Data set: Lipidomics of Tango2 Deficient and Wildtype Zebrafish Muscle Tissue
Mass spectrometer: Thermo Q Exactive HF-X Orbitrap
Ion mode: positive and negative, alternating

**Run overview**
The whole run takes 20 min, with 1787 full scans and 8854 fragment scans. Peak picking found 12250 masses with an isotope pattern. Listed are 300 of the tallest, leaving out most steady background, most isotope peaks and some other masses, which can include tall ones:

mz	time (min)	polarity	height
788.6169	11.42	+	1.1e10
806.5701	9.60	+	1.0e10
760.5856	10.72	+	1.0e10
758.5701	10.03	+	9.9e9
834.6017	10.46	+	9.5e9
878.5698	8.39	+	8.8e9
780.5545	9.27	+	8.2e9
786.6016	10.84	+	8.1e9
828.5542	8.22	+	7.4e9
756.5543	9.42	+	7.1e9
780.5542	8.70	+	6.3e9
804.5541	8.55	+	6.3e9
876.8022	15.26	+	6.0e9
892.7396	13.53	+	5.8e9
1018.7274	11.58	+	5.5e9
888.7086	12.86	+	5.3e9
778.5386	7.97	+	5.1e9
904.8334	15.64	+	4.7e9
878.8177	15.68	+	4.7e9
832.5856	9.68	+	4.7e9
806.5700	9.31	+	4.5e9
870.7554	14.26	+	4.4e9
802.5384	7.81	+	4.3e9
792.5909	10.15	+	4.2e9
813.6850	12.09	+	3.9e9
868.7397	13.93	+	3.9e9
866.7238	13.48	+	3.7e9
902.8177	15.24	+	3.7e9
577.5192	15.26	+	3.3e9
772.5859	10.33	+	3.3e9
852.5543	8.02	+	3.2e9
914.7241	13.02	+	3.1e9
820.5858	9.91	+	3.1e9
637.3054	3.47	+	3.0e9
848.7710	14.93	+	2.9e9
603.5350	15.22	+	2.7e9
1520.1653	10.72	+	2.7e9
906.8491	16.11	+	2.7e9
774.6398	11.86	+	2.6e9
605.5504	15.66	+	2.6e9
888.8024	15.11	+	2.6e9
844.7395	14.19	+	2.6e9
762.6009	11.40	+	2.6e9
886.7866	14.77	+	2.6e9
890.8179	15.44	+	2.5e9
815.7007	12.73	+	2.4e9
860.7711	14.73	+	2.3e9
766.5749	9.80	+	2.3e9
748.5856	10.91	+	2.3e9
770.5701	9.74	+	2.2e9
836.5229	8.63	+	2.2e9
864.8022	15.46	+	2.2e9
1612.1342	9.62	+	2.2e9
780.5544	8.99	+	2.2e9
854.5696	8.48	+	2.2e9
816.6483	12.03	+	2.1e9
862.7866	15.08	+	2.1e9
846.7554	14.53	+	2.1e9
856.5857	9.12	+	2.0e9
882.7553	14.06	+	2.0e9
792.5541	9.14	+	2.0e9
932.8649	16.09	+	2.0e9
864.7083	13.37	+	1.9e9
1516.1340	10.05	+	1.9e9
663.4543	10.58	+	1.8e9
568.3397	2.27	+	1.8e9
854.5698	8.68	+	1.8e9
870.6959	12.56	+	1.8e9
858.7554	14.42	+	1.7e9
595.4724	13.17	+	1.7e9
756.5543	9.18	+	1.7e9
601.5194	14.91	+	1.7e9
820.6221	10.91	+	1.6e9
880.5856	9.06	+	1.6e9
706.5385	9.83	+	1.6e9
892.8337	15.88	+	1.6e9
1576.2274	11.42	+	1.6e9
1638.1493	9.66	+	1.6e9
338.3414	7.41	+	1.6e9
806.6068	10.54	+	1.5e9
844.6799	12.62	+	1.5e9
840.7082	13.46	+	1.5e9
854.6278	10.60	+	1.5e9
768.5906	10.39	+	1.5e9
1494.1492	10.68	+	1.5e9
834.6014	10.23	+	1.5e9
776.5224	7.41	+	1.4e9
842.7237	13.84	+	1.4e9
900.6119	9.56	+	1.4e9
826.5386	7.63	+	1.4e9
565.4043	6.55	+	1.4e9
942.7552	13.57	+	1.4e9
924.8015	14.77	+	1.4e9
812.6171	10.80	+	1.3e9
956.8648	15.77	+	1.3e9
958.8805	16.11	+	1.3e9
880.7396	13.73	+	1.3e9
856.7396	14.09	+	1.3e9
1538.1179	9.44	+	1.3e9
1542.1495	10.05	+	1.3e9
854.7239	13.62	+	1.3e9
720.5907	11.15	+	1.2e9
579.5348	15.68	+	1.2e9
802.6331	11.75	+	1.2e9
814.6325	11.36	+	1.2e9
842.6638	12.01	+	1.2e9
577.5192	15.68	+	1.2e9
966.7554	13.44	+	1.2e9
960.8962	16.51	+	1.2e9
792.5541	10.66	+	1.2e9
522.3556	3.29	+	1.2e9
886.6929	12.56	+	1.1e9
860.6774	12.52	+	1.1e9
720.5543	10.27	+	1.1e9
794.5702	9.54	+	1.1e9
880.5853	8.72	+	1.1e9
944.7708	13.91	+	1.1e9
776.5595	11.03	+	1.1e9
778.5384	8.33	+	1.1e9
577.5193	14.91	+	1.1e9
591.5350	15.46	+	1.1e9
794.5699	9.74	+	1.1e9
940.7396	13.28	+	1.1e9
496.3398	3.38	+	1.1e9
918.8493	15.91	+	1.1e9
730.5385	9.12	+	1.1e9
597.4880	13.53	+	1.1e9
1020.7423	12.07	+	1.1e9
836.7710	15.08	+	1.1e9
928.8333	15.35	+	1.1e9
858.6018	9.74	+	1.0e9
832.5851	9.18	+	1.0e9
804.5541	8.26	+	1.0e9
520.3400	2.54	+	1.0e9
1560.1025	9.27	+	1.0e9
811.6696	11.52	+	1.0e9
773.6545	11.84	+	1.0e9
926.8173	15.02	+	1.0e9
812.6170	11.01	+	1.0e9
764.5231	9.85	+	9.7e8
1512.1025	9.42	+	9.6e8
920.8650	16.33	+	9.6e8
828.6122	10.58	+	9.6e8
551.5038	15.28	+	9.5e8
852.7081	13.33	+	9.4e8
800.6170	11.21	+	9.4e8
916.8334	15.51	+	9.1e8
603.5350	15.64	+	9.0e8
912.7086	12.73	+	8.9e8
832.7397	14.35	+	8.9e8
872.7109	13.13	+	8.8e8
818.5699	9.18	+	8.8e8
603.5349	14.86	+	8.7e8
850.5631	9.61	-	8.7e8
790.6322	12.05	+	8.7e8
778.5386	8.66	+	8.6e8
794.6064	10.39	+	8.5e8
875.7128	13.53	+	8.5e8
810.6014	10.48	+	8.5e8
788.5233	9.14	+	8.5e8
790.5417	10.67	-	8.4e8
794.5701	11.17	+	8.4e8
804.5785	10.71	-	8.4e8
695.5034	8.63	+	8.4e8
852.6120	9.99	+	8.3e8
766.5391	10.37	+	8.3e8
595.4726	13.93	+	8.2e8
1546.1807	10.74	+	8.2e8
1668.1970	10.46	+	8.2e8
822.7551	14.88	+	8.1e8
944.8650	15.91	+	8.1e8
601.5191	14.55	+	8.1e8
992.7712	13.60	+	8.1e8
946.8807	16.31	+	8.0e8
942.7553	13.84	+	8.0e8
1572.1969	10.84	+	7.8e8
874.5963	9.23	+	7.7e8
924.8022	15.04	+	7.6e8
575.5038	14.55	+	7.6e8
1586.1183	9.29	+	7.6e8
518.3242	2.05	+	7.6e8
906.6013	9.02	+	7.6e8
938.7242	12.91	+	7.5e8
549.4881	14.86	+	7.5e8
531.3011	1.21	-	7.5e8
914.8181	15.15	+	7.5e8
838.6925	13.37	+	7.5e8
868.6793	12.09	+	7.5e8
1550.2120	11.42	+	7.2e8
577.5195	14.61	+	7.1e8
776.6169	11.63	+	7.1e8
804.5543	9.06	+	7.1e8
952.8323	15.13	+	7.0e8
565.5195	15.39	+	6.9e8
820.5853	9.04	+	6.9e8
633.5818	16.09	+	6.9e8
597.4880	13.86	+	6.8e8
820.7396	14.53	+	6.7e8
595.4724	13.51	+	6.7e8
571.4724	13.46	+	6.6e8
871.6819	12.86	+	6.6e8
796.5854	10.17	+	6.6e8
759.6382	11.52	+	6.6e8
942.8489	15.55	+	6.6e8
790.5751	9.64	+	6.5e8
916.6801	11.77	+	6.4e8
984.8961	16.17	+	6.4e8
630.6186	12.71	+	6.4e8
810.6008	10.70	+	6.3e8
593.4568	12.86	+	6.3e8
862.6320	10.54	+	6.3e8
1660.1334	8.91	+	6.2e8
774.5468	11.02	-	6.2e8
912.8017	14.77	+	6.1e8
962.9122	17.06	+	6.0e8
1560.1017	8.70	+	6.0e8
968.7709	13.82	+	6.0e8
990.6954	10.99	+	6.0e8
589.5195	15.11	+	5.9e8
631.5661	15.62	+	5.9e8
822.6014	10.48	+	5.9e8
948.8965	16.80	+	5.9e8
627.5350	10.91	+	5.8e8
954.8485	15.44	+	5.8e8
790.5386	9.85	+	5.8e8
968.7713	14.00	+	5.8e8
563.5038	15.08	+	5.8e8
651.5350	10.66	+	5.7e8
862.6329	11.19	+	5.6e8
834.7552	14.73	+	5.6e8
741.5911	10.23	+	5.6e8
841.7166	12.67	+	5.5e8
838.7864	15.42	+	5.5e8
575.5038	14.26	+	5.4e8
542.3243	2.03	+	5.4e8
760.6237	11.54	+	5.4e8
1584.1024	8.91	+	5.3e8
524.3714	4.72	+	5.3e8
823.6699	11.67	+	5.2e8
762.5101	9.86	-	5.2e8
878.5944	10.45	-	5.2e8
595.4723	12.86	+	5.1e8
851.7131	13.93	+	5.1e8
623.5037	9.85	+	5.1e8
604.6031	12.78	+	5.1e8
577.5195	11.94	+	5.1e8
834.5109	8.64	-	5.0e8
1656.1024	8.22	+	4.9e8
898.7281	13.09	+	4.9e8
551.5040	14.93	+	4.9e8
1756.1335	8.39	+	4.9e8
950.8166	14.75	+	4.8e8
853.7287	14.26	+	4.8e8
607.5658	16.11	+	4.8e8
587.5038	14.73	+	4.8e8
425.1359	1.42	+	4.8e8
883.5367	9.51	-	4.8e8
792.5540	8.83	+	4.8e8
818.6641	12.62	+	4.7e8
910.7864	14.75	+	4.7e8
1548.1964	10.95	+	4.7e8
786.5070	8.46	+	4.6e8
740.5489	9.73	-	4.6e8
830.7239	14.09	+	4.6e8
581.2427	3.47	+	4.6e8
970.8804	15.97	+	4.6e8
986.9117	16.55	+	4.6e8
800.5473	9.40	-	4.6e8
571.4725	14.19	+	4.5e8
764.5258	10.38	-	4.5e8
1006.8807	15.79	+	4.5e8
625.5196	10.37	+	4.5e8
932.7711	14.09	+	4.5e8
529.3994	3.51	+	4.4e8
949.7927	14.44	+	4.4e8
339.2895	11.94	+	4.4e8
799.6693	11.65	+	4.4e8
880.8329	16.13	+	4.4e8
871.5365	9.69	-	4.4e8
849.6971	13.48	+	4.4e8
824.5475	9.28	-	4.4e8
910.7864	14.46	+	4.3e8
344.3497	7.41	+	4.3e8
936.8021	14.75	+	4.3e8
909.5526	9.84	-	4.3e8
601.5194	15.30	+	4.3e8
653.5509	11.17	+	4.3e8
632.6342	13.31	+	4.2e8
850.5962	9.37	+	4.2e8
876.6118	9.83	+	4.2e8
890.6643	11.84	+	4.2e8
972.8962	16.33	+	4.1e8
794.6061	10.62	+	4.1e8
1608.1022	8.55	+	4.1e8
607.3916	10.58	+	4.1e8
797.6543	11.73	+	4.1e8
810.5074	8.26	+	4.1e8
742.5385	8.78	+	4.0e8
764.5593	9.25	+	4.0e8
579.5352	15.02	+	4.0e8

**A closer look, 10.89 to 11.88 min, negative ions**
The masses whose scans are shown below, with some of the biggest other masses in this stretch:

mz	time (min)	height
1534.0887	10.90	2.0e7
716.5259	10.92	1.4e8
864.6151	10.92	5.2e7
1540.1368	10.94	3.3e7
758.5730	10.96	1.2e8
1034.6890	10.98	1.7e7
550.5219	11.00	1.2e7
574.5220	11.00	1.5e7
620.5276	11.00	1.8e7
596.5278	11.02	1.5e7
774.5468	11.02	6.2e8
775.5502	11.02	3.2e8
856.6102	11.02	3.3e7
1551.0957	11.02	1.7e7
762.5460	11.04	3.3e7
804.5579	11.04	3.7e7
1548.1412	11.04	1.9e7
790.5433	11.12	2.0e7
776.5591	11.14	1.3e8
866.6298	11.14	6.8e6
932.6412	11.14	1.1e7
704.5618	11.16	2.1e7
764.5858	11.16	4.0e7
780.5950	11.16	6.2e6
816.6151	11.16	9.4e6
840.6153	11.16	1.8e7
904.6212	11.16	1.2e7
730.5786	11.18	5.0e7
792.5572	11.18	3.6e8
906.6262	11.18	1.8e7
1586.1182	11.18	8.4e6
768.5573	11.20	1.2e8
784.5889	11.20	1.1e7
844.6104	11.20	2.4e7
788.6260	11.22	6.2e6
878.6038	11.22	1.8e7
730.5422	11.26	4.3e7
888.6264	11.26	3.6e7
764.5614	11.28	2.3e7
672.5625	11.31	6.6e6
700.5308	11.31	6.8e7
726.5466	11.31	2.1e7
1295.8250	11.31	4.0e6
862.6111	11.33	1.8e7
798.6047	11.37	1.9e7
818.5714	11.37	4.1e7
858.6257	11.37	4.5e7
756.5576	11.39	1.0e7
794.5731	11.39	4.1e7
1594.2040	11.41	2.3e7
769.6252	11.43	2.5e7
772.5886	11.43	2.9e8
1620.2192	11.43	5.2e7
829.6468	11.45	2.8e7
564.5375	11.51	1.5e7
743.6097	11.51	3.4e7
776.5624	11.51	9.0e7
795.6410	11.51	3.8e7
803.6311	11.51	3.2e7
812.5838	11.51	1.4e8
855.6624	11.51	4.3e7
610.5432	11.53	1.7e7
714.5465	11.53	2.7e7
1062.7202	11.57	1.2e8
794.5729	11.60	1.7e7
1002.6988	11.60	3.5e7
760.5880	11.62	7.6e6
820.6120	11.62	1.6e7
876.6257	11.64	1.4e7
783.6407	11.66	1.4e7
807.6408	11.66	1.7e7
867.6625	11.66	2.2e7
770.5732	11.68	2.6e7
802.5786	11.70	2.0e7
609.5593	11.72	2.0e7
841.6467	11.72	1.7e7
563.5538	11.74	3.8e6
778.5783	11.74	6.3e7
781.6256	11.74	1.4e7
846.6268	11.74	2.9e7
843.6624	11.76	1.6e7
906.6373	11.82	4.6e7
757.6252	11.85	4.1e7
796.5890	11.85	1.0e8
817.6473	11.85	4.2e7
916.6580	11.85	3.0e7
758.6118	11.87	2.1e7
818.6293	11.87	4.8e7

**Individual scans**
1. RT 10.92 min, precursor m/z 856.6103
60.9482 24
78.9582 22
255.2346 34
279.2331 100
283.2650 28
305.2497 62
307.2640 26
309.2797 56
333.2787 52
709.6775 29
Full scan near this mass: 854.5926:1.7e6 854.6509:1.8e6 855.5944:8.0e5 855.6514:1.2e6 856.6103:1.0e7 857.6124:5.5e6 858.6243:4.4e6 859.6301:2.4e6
Level 3: PC 38:3 | C46H86NO8P | [M+HCOO]-.
Annotated peaks: 255.2346 = C16H31O2-; 283.2650 = C18H35O2-; 305.2497 = C20H33O2-

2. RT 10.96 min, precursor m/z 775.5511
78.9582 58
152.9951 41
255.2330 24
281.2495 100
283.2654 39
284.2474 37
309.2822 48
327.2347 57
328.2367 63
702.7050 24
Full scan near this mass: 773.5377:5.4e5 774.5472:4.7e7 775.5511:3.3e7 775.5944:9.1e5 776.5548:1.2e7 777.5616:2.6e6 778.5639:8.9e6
[M-H]- of PG 36:1, C42H81O10P (rule-based lipid annotation).
Annotated peaks: 281.2495 = C18H33O2-; 283.2654 = C18H35O2-; 309.2822 = C20H37O2-; 327.2347 = C22H31O2-

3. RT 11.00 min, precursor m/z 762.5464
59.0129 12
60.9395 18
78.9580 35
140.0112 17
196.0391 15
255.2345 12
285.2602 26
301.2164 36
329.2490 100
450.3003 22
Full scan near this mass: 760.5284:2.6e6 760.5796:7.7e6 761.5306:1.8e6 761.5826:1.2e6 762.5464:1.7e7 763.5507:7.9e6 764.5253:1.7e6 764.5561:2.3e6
Likely formula C44H78NO7P ([M-H]-, ion C44H77NO7P-). Estimated probability 0.94.
Annotated peaks: 140.0112 = C6H4O4-•; 196.0391 = C5H11NO5P-; 255.2345 = C16H31O2-; 285.2602 = C21H33-; 329.2490 = C22H33O2-; 450.3003 = C22H45NO6P-

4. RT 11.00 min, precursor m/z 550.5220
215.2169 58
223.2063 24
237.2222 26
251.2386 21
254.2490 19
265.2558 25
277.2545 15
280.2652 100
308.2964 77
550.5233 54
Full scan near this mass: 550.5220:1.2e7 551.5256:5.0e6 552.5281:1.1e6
Likely formula C35H69NO3 ([M-H]-, ion C35H68NO3-). Estimated probability 0.98.
Annotated peaks: 251.2386 = C17H31O-; 265.2558 = C18H33O-; 277.2545 = C19H33O-; 280.2652 = C18H34NO-; 308.2964 = C20H38NO-; 550.5233 = C35H68NO3- (precursor)

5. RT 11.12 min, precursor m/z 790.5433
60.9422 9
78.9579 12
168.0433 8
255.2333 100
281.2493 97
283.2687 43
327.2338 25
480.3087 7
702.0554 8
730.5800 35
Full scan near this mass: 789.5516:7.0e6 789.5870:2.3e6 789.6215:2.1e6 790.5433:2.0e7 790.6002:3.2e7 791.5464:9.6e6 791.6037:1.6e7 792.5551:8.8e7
Likely formula C45H78NO8P ([M-H]-, ion C45H77NO8P-). Estimated probability 0.91. The spectrum may be mixed.
Annotated peaks: 168.0433 = C4H11NO4P-; 255.2333 = C16H31O2-; 281.2493 = C18H33O2-; 327.2338 = C22H31O2-
Structure candidates for C45H78NO8P [M-H]-, most likely first: 0.14 PE-NMe2(22:6(4Z,7Z,10Z,13Z,16Z,19Z)/16:0), CCC=CCC=CCC=CCC=CCC=CCC=CCCC(=O)OCC(COP(=O)(O)OCCN(C)C)OC(=O)CCCCCCCCCCCCCCC; 0.13 PE-NMe2(16:0/22:6(4Z,7Z,10Z,13Z,16Z,19Z)), CCC=CCC=CCC=CCC=CCC=CCC=CCCC(=O)OC(COC(=O)CCCCCCCCCCCCCCC)COP(=O)(O)OCCN(C)C; 0.09 PE-NMe2(20:5(5Z,8Z,11Z,14Z,17Z)/18:1(9Z)), CCC=CCC=CCC=CCC=CCC=CCCCC(=O)OCC(COP(=O)(O)OCCN(C)C)OC(=O)CCCCCCCC=CCCCCCCCC; 0.07 PE-NMe2(18:1(9Z)/20:5(5Z,8Z,11Z,14Z,17Z)), CCC=CCC=CCC=CCC=CCC=CCCCC(=O)OC(COC(=O)CCCCCCCC=CCCCCCCCC)COP(=O)(O)OCCN(C)C; 0.57 not listed

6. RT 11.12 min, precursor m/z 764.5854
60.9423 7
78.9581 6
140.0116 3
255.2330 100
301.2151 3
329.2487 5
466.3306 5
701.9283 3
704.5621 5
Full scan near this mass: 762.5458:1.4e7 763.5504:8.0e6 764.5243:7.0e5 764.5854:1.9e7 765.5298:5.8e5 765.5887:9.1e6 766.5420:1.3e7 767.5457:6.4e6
The ion is C41H83NO9P-.

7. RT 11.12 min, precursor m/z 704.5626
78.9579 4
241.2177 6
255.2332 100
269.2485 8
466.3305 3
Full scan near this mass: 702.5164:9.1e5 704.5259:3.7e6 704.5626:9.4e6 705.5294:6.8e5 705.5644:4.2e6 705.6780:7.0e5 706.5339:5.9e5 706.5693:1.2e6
Likely formula C39H80NO7P ([M-H]-, ion C39H79NO7P-). Estimated probability 0.96. Class: Glycerophospholipids.
Annotated peaks: 241.2177 = C15H29O2-; 255.2332 = C16H31O2-

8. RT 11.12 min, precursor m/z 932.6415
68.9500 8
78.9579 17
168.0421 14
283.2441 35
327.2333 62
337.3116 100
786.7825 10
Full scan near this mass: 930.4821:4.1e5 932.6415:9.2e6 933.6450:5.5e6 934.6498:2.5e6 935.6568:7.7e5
A weak lead: PC 44:7, C52H90NO8P, [M+HCOO]-. Estimated probability 0.60.
Annotated peaks: 283.2441 = C21H31-; 327.2333 = C22H31O2-; 337.3116 = C22H41O2-

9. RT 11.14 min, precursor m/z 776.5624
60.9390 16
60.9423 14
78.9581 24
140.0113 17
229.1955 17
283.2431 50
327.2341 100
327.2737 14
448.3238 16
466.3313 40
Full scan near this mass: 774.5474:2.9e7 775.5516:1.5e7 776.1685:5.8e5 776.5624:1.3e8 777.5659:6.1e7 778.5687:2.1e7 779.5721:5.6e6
The ion is C45H79NO7P-. This scan alone may not settle the call.

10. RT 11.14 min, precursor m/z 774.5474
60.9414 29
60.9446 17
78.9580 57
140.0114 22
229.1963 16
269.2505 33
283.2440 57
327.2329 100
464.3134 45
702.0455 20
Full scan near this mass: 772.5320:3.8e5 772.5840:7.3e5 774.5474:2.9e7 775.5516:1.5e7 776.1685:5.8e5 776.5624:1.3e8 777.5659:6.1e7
Tentative composition C45H77NO7P-. This scan alone may not settle the call.

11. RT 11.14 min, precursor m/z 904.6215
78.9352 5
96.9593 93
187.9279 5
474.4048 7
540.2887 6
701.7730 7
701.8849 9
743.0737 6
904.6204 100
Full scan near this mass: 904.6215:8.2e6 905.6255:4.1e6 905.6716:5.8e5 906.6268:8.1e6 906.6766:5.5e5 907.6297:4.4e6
Tentative composition C48H90NO12S-.

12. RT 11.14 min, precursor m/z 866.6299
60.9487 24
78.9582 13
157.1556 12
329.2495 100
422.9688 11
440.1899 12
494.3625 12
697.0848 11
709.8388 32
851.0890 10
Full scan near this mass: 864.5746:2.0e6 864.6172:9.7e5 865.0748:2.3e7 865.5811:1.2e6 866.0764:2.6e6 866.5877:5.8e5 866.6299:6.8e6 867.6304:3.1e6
A weak lead: PC O-40:5, C48H88NO7P, [M+HCOO]-.

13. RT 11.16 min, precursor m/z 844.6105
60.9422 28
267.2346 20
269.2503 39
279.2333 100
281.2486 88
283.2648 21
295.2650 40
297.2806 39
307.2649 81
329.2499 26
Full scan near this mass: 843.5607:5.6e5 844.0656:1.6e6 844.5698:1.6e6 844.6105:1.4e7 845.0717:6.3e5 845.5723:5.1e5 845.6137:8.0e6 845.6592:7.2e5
[M+HCOO]- of PC 37:2, C45H86NO8P (rule-based lipid annotation). Only the total of carbons and double bonds is known.
Annotated peaks: 267.2346 = C17H31O2-; 269.2503 = C17H33O2-; 279.2333 = C18H31O2-; 283.2648 = C18H35O2-; 295.2650 = C19H35O2-; 297.2806 = C19H37O2-; 307.2649 = C20H35O2-; 329.2499 = C22H33O2-

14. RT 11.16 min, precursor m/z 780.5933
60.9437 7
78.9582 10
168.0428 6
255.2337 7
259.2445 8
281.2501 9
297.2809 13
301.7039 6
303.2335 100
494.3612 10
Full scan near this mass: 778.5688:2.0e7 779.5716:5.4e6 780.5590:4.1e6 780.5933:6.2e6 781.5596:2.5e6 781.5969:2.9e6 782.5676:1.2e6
Likely formula C45H84NO7P ([M-H]-, ion C45H83NO7P-). Estimated probability 0.87.
Annotated peaks: 255.2337 = C16H31O2-; 259.2445 = C19H31-; 281.2501 = C18H33O2-; 297.2809 = C19H37O2-; 303.2335 = C20H31O2-

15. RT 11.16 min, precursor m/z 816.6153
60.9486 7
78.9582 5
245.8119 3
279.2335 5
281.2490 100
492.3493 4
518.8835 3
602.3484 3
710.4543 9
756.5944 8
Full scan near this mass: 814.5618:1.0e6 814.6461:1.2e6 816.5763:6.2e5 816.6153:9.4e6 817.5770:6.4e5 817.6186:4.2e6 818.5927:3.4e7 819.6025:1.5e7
Likely formula C44H86NO7P ([M+HCOO]-, ion C45H87NO9P-). Estimated probability 0.94.
Annotated peaks: 279.2335 = C18H31O2-; 281.2490 = C18H33O2-; 492.3493 = C25H51NO6P-; 756.5944 = C43H83NO7P- (C2H4O2 lost)

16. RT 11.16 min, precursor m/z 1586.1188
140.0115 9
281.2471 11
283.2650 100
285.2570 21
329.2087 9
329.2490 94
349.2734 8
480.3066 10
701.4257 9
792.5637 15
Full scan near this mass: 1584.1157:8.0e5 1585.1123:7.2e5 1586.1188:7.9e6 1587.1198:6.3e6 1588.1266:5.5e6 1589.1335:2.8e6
Lipid PE 40:5 (C45H80NO8P, [2M-H]-); chains and positions are not fixed. This ion alone may not settle the call. Estimated probability 0.91.
Annotated peaks: 140.0115 = C2H7NO4P-; 283.2650 = C18H35O2-; 285.2570 = C16H33N2O2-; 329.2087 = C16H29N2O5-; 329.2490 = C22H33O2-; 349.2734 = C17H37N2O5-

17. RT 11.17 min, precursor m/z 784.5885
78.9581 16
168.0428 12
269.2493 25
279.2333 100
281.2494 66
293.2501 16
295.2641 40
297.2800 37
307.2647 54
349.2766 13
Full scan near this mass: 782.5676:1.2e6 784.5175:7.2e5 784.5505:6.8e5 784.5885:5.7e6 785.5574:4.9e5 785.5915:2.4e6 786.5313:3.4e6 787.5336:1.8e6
Likely formula C44H84NO8P ([M-H]-, ion C44H83NO8P-). Estimated probability 0.79.
Annotated peaks: 168.0428 = C8H8O4-•; 269.2493 = C17H33O2-; 279.2333 = C18H31O2-; 281.2494 = C18H33O2-; 293.2501 = C19H33O2-; 307.2647 = C20H35O2-; 349.2766 = C22H37O3-

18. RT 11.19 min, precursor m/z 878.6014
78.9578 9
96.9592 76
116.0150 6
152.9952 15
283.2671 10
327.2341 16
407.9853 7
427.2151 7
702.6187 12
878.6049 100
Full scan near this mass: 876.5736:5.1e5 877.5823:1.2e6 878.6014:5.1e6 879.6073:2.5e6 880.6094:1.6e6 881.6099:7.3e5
Tentative composition C46H88NO12S-.

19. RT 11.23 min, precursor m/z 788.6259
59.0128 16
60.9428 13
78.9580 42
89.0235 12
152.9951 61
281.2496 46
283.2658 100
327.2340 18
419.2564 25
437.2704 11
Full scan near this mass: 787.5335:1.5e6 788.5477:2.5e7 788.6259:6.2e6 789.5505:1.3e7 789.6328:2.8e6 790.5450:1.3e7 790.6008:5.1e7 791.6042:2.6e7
A weak lead: HexCer 37:0;O2, C43H85NO8, [M+HCOO]-. The spectrum may be mixed.

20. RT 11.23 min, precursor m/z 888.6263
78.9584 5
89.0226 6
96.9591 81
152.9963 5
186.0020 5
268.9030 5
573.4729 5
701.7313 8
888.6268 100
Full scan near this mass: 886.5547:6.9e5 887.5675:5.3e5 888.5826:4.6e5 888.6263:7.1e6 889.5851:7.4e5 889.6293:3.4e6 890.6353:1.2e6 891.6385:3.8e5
Tentative composition C48H90NO11S-.

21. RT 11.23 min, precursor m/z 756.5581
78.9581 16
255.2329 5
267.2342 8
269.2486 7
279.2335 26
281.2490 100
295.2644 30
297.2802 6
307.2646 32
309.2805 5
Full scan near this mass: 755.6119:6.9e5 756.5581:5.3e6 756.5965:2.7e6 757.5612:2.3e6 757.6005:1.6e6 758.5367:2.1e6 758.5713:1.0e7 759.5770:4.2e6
Likely formula C42H80NO8P ([M-H]-, ion C42H79NO8P-). Estimated probability 0.96.
Annotated peaks: 267.2342 = C17H31O2-; 279.2335 = C18H31O2-; 281.2490 = C18H33O2-; 297.2802 = C19H37O2-; 307.2646 = C20H35O2-; 309.2805 = C20H37O2-

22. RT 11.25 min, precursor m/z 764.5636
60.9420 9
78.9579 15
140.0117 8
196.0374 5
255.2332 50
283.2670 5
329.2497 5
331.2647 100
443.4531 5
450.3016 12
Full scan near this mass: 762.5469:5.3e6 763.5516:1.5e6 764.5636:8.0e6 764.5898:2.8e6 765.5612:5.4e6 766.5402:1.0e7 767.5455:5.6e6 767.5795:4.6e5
Likely formula C44H80NO7P ([M-H]-, ion C44H79NO7P-). Estimated probability 0.99. Class: Glycerophospholipids.
Annotated peaks: 140.0117 = C2H7NO4P-; 255.2332 = C16H31O2-; 329.2497 = C22H33O2-; 331.2647 = C22H35O2-; 450.3016 = C22H45NO6P-

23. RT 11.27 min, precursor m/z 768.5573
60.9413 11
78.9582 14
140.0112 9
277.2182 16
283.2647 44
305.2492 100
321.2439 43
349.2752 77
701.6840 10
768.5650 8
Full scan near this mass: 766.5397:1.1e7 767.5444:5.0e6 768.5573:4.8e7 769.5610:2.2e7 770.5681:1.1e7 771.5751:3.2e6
Fragments are those of a phosphatidylethanolamine. Mass fits PE 18:0_20:3, C43H80NO8P, as [M-H]-.
Annotated peaks: 277.2182 = C18H29O2-; 283.2647 = C18H35O2-; 305.2492 = C20H33O2-; 321.2439 = C20H33O3-; 349.2752 = C22H37O3-; 768.5650 = C43H79NO8P- (precursor)

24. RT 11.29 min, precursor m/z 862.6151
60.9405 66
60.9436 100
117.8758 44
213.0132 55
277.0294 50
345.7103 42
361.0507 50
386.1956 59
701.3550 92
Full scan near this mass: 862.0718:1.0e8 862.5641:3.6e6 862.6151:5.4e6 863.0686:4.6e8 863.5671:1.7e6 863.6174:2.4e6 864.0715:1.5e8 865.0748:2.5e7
Tentative composition C46H89NO11P-. This ion alone may not settle the call. The spectrum may be mixed.

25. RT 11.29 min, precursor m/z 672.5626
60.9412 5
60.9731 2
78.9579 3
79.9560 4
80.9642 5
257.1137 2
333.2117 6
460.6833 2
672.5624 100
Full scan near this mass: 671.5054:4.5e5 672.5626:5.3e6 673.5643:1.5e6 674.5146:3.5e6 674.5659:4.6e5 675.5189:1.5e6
Likely inorganic or metal-containing ion. Estimated probability 0.65.

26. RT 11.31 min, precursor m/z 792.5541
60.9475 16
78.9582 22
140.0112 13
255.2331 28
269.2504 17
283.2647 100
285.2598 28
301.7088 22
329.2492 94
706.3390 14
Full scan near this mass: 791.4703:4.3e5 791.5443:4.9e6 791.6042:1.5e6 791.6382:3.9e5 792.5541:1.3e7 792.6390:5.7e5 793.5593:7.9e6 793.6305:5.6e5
Comes out with scan 16, and together they fit one molecule, C45H80NO8P, as [2M-H]- there and [M-H]- here. Fragments are those of a phosphatidylethanolamine. Mass fits PE 18:0_22:5, C45H80NO8P, as [M-H]-.
Annotated peaks: 140.0112 = C6H4O4-•; 269.2504 = C17H33O2-; 283.2647 = C18H35O2-; 285.2598 = C21H33-; 329.2492 = C22H33O2-

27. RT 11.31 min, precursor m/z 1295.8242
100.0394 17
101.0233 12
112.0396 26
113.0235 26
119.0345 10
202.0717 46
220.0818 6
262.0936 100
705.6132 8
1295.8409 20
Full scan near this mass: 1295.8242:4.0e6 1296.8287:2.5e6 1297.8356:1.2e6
Tentative composition C65H119N2O23-. This ion alone may not settle the call.

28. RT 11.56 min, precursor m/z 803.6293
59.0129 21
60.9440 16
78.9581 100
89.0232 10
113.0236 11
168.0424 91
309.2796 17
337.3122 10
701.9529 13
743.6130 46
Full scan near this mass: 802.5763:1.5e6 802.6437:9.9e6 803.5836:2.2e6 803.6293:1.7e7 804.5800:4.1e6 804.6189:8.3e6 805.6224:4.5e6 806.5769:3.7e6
Lipid: SM 38:1;O2 (C43H87N2O6P, [M+HCOO]-). Only the total of carbons and double bonds is known.
Annotated peaks: 337.3122 = C22H41O2-; 743.6130 = C42H84N2O6P- (C2H4O2 lost)

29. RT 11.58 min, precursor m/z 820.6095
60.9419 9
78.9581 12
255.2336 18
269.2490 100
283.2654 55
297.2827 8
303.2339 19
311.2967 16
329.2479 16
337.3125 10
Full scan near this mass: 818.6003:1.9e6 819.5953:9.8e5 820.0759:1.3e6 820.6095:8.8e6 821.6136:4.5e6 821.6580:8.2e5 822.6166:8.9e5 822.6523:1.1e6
[M+HCOO]- of PC 17:0_18:0, C43H86NO8P (rule-based lipid annotation).
Annotated peaks: 255.2336 = C16H31O2-; 269.2490 = C17H33O2-; 283.2654 = C18H35O2-; 303.2339 = C20H31O2-; 311.2967 = C20H39O2-; 337.3125 = C22H41O2-

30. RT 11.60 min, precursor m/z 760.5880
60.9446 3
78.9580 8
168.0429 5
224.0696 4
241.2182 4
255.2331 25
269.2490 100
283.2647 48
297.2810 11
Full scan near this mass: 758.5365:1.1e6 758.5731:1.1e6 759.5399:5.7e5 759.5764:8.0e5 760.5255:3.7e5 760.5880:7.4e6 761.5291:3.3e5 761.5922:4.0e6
Likely formula C42H84NO8P ([M-H]-, ion C42H83NO8P-). Estimated probability 0.91. Class: Glycerophospholipids.
Annotated peaks: 168.0429 = C4H11NO4P-; 224.0696 = C7H15NO5P-; 241.2182 = C15H29O2-; 255.2331 = C16H31O2-; 269.2490 = C17H33O2-; 283.2647 = C18H35O2-; 297.2810 = C19H37O2-

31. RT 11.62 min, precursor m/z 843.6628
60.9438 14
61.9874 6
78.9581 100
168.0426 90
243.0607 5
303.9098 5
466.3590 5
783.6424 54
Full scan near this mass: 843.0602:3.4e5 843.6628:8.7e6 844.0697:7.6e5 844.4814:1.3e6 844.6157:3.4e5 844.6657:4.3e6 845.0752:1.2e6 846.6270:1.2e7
Lipid: SM 41:2;O2 (C46H91N2O6P, [M+HCOO]-).
Annotated peaks: 168.0426 = C8H8O4-•; 783.6424 = C45H88N2O6P- (C2H4O2 lost)

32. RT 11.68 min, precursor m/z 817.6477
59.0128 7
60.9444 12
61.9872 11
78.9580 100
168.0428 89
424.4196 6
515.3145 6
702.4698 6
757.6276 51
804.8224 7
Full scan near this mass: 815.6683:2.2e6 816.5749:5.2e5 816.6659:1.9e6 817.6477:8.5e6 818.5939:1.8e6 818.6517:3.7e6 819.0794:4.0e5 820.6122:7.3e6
Fragments are those of a sphingomyelin. Mass fits SM 39:1;O2, C44H89N2O6P, as [M+HCOO]-.
Annotated peaks: 168.0428 = C8H8O4-•; 757.6276 = C43H86N2O6P- (C2H4O2 lost)

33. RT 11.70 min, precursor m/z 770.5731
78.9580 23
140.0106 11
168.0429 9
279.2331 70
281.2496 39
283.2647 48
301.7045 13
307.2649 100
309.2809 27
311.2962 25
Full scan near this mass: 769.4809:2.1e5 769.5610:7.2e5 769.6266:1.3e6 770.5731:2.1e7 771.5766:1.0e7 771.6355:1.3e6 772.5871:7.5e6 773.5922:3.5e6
Likely formula C43H82NO8P ([M-H]-, ion C43H81NO8P-). Estimated probability 0.96.
Annotated peaks: 168.0429 = C4H11NO4P-; 281.2496 = C18H33O2-; 283.2647 = C18H35O2-; 307.2649 = C20H35O2-; 309.2809 = C20H37O2-; 311.2962 = C20H39O2-

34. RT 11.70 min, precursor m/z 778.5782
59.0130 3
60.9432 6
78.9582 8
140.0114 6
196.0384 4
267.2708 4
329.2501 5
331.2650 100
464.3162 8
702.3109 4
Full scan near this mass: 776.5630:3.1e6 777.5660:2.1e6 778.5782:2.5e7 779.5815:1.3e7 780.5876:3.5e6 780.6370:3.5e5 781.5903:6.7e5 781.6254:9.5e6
Lipid PE O-40:5 (C45H82NO7P, [M-H]-); chains and positions are not fixed. Estimated probability 0.95.
Annotated peaks: 196.0384 = C5H11NO5P-; 329.2501 = C22H33O2-; 331.2650 = C22H35O2-; 464.3162 = C23H47NO6P-

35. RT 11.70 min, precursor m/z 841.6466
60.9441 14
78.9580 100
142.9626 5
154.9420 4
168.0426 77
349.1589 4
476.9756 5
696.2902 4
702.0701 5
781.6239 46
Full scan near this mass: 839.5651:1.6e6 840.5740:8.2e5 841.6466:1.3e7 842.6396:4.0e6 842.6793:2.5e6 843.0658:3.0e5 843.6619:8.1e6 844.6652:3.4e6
Formula only (level 4): ion C47H90N2O8P-; adduct uncertain.
Annotated peaks: 168.0426 = C8H8O4-•; 781.6239 = C45H86N2O6P- (C2H4O2 lost)

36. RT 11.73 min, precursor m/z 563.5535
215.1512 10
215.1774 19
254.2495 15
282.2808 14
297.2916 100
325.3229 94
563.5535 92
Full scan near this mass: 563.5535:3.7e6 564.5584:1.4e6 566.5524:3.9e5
Likely formula C36H72N2O2 ([M-H]-, ion C36H71N2O2-). Estimated probability 0.96.
Annotated peaks: 215.1774 = C11H23N2O2-; 254.2495 = C16H32NO-; 282.2808 = C18H36NO-; 297.2916 = C18H37N2O-; 325.3229 = C20H41N2O-; 563.5535 = C36H71N2O2- (precursor)
Structure candidates for C36H72N2O2 [M-H]-, most likely first: 0.46 N-[2-(hexadecanoylamino)ethyl]octadecanamide, CCCCCCCCCCCCCCCCCC(=O)NCCNC(=O)CCCCCCCCCCCCCCC; 0.54 not listed

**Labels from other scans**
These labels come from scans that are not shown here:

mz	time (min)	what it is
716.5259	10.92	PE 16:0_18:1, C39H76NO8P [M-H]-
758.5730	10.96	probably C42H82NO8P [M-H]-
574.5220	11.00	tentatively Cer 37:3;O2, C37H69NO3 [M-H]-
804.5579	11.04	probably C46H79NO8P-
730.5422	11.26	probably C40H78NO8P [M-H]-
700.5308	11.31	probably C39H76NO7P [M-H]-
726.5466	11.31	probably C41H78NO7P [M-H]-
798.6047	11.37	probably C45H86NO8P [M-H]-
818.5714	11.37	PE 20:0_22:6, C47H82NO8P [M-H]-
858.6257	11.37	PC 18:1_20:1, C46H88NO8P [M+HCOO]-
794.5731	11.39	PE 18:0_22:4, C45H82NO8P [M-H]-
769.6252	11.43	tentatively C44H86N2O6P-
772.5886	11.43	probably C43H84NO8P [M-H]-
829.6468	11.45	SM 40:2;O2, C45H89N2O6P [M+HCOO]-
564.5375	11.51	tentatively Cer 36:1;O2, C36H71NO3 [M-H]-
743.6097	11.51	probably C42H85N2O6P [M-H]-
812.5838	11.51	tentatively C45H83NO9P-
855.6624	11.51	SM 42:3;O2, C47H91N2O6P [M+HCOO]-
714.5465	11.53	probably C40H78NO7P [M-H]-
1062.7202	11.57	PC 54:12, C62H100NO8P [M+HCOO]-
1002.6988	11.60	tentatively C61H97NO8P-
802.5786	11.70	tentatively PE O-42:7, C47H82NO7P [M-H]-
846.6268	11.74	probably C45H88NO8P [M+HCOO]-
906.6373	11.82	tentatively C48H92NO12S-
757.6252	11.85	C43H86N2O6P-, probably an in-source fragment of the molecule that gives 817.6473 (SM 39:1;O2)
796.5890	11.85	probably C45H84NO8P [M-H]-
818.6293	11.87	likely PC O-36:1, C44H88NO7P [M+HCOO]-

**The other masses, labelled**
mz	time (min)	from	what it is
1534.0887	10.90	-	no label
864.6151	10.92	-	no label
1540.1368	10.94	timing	probably [2M+Na-2H]- of the molecule that gives 758.5730 (C42H82NO8P)
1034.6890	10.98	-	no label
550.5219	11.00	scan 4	probably C35H69NO3 [M-H]-
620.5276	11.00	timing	probably [M+HCOO]- of the molecule that gives 574.5220 (tentatively Cer 37:3;O2)
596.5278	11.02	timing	probably [M+HCOO]- of the molecule that gives 550.5219 (C35H69NO3)
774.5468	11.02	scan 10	tentatively C45H77NO7P-
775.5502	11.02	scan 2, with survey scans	probably an isotope peak of 774.5468, and not the ion that its scan alone suggests
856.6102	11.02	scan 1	PC 38:3, C46H86NO8P [M+HCOO]-
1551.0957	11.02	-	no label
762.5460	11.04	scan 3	probably C44H78NO7P [M-H]-
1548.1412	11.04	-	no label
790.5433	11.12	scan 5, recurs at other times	probably C45H78NO8P [M-H]- (the spectrum may be mixed) (perhaps background, or a peak's tail)
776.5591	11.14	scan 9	probably C45H79NO7P-
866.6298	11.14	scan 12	tentatively PC O-40:5, C48H88NO7P [M+HCOO]-
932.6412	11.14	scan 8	tentatively PC 44:7, C52H90NO8P [M+HCOO]-
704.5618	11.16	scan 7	probably C39H80NO7P [M-H]-
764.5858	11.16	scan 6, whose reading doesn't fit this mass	no label
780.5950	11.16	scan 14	probably C45H84NO7P [M-H]-
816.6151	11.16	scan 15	probably C44H86NO7P [M+HCOO]-
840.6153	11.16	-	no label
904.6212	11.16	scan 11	tentatively C48H90NO12S-
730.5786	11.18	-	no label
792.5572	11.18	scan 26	PE 18:0_22:5, C45H80NO8P [M-H]-
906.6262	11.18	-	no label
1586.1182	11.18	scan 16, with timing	probably [2M-H]- of the molecule that gives 792.5572 (PE 18:0_22:5)
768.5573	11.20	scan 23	PE 18:0_20:3, C43H80NO8P [M-H]-
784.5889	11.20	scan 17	probably C44H84NO8P [M-H]-
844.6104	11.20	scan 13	PC 37:2, C45H86NO8P [M+HCOO]-
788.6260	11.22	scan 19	tentatively HexCer 37:0;O2, C43H85NO8 [M+HCOO]- (the spectrum may be mixed)
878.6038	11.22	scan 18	tentatively C46H88NO12S-
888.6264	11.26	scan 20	tentatively C48H90NO11S-
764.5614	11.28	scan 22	probably C44H80NO7P [M-H]-
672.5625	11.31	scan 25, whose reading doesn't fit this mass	no label
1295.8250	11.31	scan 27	tentatively C65H119N2O23-
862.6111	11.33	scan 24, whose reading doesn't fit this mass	no label
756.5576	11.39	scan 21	probably C42H80NO8P [M-H]-
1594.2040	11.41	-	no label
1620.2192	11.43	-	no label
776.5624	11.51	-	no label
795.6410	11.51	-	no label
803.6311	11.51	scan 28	SM 38:1;O2, C43H87N2O6P [M+HCOO]-
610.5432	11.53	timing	probably [M+HCOO]- of the molecule that gives 564.5375 (tentatively Cer 36:1;O2)
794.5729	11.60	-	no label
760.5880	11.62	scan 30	probably C42H84NO8P [M-H]-
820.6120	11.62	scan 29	PC 17:0_18:0, C43H86NO8P [M+HCOO]-
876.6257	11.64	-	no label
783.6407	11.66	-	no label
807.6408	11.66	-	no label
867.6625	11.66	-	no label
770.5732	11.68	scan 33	probably C43H82NO8P [M-H]-
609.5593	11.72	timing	probably [M+HCOO]- of the molecule that gives 563.5538 (C36H72N2O2)
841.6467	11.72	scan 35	C47H90N2O8P-
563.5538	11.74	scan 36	probably C36H72N2O2 [M-H]-
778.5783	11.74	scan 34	PE O-40:5, C45H82NO7P [M-H]-
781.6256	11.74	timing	probably an in-source fragment of the molecule that gives 841.6467 (C47H90N2O8P-)
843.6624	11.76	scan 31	SM 41:2;O2, C46H91N2O6P [M+HCOO]-
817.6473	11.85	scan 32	SM 39:1;O2, C44H89N2O6P [M+HCOO]-
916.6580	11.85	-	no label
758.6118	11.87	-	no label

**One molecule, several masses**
- At 10.96 min, 2 masses probably come from one molecule, C42H82NO8P: 758.5730 [M-H]- and 1540.1368 [2M+Na-2H]-.
- At 11.00 min, 2 masses probably come from one molecule, tentatively Cer 37:3;O2 (C37H69NO3): 574.5220 [M-H]- and 620.5276 [M+HCOO]-.
- At 11.00 min, 2 masses probably come from one molecule, C35H69NO3: 550.5219 [M-H]- and 596.5278 [M+HCOO]-.
- At 11.18 min, 2 masses probably come from one molecule, PE 18:0_22:5 (C45H80NO8P): 792.5572 [M-H]- and 1586.1182 [2M-H]-.
- At 11.51 min, 2 masses probably come from one molecule, tentatively Cer 36:1;O2 (C36H71NO3): 564.5375 [M-H]- and 610.5432 [M+HCOO]-.
- At 11.74 min, 2 masses probably come from one molecule, C36H72N2O2: 563.5538 [M-H]- and 609.5593 [M+HCOO]-.
- At 11.85 min, 2 masses probably come from one molecule, SM 39:1;O2 (C44H89N2O6P): 817.6473 [M+HCOO]- and 757.6252 fragment.